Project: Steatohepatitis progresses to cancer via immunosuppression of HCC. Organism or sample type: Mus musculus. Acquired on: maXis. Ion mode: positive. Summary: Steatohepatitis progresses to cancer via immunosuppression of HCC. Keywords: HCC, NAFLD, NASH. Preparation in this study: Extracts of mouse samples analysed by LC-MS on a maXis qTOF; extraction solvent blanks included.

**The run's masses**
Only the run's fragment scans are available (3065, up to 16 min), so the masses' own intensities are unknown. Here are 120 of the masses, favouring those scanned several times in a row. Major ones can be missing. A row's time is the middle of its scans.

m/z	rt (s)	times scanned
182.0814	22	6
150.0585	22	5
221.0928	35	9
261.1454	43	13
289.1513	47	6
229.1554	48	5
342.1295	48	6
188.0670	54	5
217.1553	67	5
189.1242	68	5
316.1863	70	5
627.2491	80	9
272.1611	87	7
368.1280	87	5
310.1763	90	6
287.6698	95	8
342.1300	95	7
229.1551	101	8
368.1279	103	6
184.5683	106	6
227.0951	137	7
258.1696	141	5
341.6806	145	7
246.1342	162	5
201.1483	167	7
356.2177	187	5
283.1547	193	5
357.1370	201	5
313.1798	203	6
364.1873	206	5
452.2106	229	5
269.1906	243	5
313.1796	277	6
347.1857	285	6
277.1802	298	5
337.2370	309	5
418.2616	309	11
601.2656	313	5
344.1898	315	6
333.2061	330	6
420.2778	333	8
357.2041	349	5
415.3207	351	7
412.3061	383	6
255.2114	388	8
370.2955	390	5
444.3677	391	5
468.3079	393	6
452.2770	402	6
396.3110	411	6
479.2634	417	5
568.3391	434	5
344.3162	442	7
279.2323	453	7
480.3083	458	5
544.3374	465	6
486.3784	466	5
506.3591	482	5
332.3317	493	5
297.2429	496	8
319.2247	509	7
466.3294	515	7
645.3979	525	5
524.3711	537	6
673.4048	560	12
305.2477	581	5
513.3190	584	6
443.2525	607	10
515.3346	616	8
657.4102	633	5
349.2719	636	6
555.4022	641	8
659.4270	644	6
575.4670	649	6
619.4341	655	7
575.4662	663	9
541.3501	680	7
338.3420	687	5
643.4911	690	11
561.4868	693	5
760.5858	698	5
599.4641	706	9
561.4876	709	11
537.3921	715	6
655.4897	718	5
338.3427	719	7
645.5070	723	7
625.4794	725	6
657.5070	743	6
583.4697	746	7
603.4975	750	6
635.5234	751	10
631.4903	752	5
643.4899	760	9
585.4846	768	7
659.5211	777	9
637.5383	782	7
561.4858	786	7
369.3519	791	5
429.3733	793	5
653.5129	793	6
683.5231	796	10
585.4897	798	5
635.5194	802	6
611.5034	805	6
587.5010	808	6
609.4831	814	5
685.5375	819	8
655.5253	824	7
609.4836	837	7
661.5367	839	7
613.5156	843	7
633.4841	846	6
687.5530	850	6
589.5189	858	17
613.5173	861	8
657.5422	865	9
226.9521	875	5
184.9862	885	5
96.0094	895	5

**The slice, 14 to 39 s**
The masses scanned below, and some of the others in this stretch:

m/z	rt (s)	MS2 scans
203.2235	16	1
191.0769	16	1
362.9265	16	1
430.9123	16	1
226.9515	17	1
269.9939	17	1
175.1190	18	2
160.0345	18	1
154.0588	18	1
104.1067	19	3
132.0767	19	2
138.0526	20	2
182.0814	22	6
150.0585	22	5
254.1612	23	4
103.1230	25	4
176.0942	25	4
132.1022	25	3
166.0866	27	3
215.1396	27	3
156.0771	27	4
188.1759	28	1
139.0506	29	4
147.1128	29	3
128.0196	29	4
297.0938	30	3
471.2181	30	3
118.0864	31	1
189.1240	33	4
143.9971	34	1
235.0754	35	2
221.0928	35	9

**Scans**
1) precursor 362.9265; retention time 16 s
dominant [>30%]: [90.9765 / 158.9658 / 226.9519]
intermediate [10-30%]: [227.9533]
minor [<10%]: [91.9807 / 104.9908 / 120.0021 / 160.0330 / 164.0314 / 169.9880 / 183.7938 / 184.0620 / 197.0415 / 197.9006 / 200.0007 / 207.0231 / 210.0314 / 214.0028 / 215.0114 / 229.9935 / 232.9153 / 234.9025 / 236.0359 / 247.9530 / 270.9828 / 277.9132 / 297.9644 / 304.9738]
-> Reads as salt cluster ion.

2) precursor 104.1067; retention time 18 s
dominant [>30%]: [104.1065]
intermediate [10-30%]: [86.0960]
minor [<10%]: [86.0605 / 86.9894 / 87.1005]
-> Composition C5H14NO+; not identified further.
Peak assignments: 104.1065 precursor; 86.0960 C5H12N+ (loss of H2O)

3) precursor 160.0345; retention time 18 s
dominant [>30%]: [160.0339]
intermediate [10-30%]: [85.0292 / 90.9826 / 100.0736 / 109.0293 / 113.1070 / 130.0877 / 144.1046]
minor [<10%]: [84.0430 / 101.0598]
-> Formula: undetermined. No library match.

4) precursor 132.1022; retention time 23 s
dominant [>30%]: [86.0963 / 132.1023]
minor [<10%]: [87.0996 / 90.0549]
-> C6H14NO2+; most likely C6H13NO2 as [M+H]+. No structure assigned.
Possible structures for C6H13NO2 [M+H]+ (probability): 2-(propylamino)propanoic acid, CCCNC(C)C(=O)O 5%; Leucine, CC(C)CC(N)C(=O)O 5%; none of these 90%
Peak assignments: 132.1023 precursor; 90.0549 C3H8NO2+ (loss of C3H6); 86.0963 C5H12N+ (loss of CH2O2)

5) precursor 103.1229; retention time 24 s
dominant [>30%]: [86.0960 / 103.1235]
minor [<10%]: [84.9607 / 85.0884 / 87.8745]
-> C5H15N2+; most likely C5H14N2 as [M+H]+. No structure assigned. Likely class: Organonitrogen compounds.
Possible structures for C5H14N2 [M+H]+ (probability): Cadaverine, NCCCCCN 37%; Dimethylaminopropylamine, CN(C)CCCN 8%; none of these 55%
Peak assignments: 103.1235 precursor; 86.0960 C5H12N+ (loss of NH3)

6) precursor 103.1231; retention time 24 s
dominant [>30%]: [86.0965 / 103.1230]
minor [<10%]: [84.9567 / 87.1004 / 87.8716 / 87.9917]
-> C5H15N2+; most likely C5H14N2 as [M+H]+. No structure assigned. Likely class: Organonitrogen compounds.
Possible structures for C5H14N2 [M+H]+ (probability): Cadaverine, NCCCCCN 37%; Dimethylaminopropylamine, CN(C)CCCN 7%; N-Methylputrescine, CNCCCCN 3%; none of these 53%
Peak assignments: 103.1230 precursor; 86.0965 C5H12N+ (loss of NH3)

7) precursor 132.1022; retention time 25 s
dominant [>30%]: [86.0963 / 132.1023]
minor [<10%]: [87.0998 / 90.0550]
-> C6H14NO2+; most likely C6H13NO2 as [M+H]+. No structure assigned.
Possible structures for C6H13NO2 [M+H]+ (probability): 2-(propylamino)propanoic acid, CCCNC(C)C(=O)O 5%; Leucine, CC(C)CC(N)C(=O)O 5%; none of these 90%
Peak assignments: 132.1023 precursor; 86.0963 C5H12N+ (loss of CH2O2)

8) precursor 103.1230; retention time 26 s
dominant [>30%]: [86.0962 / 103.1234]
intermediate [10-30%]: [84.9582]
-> C5H15N2+; most likely C5H14N2 as [M+H]+. No structure assigned. Likely class: Organonitrogen compounds.
Possible structures for C5H14N2 [M+H]+ (probability): Cadaverine, NCCCCCN 17%; Dimethylaminopropylamine, CN(C)CCCN 5%; none of these 78%
Peak assignments: 103.1234 precursor; 86.0962 C5H12N+ (loss of NH3)

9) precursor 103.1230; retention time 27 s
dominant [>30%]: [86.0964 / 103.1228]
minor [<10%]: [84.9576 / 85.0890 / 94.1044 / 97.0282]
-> C5H15N2+; most likely C5H14N2 as [M+H]+. No structure assigned. Likely class: Organonitrogen compounds.
Possible structures for C5H14N2 [M+H]+ (probability): Cadaverine, NCCCCCN 37%; Dimethylaminopropylamine, CN(C)CCCN 6%; N-Methylputrescine, CNCCCCN 3%; none of these 54%
Peak assignments: 103.1228 precursor; 86.0964 C5H12N+ (loss of NH3)

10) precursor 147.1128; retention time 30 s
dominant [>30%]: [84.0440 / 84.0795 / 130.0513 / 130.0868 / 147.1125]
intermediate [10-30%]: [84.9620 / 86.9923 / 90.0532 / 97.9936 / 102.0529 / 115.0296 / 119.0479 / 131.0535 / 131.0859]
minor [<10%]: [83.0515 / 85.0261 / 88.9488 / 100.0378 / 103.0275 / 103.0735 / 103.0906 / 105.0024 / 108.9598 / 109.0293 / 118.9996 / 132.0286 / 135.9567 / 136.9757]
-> Composition C6H15N2O2+; not identified further.

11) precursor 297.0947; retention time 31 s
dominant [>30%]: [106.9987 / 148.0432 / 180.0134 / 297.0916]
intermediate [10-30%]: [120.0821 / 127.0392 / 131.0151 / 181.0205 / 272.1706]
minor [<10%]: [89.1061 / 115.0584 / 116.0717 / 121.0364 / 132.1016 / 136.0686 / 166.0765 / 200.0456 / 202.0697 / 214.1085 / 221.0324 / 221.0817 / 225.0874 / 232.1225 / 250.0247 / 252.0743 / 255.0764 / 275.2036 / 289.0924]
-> Mass differences fit CH3NO to 252.0743. By mass alone: 127.0392 C6H7O3+. Formula: undetermined. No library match.

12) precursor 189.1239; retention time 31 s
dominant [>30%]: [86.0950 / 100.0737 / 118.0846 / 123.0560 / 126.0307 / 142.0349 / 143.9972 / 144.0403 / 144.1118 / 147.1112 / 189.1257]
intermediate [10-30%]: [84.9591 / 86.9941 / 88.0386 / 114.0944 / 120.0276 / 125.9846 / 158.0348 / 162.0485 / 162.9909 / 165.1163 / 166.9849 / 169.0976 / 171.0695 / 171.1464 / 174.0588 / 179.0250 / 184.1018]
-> Tentative composition C8H17N2O3+. A better scan would help confirm this.

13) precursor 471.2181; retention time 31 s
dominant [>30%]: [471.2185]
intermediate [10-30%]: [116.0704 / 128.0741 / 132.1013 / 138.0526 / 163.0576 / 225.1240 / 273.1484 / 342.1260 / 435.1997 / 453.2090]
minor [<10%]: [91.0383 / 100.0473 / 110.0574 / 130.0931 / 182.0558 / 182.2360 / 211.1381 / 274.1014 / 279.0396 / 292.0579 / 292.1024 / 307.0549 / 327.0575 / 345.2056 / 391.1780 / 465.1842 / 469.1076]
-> Tentative composition C18H35N2O12+. A better scan would help confirm this.
Peak assignments: 471.2185 precursor; 453.2090 C18H33N2O11+ (loss of H2O); 435.1997 C18H31N2O10+ (loss of 2 H2O); 327.0575 C10H15O12+ (loss of C8H20N2); 292.1024 C11H18NO8+ (loss of C7H17NO4); 273.1484 C17H21O3+; 225.1240 C11H17N2O3+; 132.1013 C6H14NO2+; 116.0704 C5H10NO2+; 91.0383 C3H7O3+

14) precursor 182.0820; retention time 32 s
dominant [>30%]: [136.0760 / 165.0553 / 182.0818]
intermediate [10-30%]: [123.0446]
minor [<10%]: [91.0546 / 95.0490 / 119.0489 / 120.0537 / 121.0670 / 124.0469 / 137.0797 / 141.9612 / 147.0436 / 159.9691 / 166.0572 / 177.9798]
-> Level 2: Tyrosine | C9H11NO3 | [M+H]+ | NC(Cc1ccc(O)cc1)C(=O)O.
Peak assignments: 182.0818 precursor; 165.0553 C9H9O3+ (loss of NH3); 147.0436 C9H7O2+ (loss of H2O + NH3); 136.0760 C8H10NO+ (loss of CH2O2); 123.0446 C7H7O2+ (loss of C2H5NO); 119.0489 C8H7O+ (loss of CH5NO2); 91.0546 C7H7+ (loss of C2H5NO3)

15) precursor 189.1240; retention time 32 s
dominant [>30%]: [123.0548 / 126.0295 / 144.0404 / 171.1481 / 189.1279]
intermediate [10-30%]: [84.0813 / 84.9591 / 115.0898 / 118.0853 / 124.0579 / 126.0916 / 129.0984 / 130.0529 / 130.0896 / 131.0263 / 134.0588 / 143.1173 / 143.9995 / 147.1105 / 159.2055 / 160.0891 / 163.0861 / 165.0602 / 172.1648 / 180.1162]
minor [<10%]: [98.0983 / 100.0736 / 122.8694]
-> Tentative composition C8H17N2O3+. A better scan would help confirm this.

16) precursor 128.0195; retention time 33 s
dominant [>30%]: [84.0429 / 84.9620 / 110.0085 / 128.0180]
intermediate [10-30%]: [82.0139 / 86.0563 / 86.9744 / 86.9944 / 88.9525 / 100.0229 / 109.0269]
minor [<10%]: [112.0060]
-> Mass differences fit H2O to 110.0085, CH2O2 to 82.0139. Formula: undetermined. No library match.

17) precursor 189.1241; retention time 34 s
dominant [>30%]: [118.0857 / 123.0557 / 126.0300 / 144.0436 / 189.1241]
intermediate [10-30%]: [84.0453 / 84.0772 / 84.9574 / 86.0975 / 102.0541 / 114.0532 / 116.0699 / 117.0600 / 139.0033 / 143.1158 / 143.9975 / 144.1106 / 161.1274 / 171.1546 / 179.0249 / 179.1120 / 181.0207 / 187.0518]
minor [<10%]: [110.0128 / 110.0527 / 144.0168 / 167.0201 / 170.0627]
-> Tentative composition C8H17N2O3+. A better scan would help confirm this.

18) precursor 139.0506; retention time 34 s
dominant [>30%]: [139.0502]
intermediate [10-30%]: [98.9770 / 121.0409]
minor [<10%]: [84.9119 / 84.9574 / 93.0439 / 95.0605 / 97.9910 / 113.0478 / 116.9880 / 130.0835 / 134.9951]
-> Composition C6H7N2O2+; not identified further.

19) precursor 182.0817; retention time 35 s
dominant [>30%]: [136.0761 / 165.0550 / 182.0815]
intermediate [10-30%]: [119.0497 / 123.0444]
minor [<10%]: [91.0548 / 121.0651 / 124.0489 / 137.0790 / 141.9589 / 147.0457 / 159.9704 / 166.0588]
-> Level 2: Tyrosine | C9H11NO3 | [M+H]+ | NC(Cc1ccc(O)cc1)C(=O)O. (Organic acids and derivatives / Carboxylic acids and derivatives).
Peak assignments: 182.0815 precursor; 165.0550 C9H9O3+ (loss of NH3); 136.0761 C8H10NO+ (loss of CH2O2); 123.0444 C7H7O2+ (loss of C2H5NO); 119.0497 C8H7O+ (loss of CH5NO2)

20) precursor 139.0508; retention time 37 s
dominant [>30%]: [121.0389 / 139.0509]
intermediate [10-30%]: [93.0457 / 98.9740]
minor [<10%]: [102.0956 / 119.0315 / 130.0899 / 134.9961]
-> C6H7N2O2+; most likely C6H6N2O2 as [M+H]+. No structure assigned.
Possible structures for C6H6N2O2 [M+H]+ (probability): Urocanic acid, O=C(O)C=Cc1cnc[nH]1 10%; none of these 90%
Peak assignments: 139.0509 precursor; 121.0389 C6H5N2O+ (loss of H2O); 93.0457 C5H5N2+ (loss of CH2O2)

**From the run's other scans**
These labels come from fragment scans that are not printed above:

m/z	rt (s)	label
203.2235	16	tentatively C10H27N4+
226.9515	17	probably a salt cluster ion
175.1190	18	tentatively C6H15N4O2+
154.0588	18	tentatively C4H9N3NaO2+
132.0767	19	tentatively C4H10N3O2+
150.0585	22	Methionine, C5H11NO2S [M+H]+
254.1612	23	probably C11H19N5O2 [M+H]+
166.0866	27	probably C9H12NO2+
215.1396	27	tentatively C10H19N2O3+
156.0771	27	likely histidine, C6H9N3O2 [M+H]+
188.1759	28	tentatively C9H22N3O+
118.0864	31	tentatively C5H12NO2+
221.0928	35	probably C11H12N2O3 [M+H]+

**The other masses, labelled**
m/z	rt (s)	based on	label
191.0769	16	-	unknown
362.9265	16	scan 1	probably a salt cluster ion
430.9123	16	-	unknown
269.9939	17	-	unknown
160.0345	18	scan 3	unknown
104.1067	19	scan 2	C5H14NO+
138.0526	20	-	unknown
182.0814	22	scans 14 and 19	putatively Tyrosine, C9H11NO3 [M+H]+
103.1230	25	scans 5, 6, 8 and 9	probably C5H14N2 [M+H]+
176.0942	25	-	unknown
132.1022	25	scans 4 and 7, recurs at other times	probably C6H13NO2 [M+H]+ (perhaps background, or a peak's tail)
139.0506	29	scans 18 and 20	probably C6H6N2O2 [M+H]+
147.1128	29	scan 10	probably C6H15N2O2+
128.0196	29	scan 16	unknown
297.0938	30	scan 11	unknown
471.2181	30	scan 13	tentatively C18H35N2O12+
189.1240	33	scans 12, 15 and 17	tentatively C8H17N2O3+
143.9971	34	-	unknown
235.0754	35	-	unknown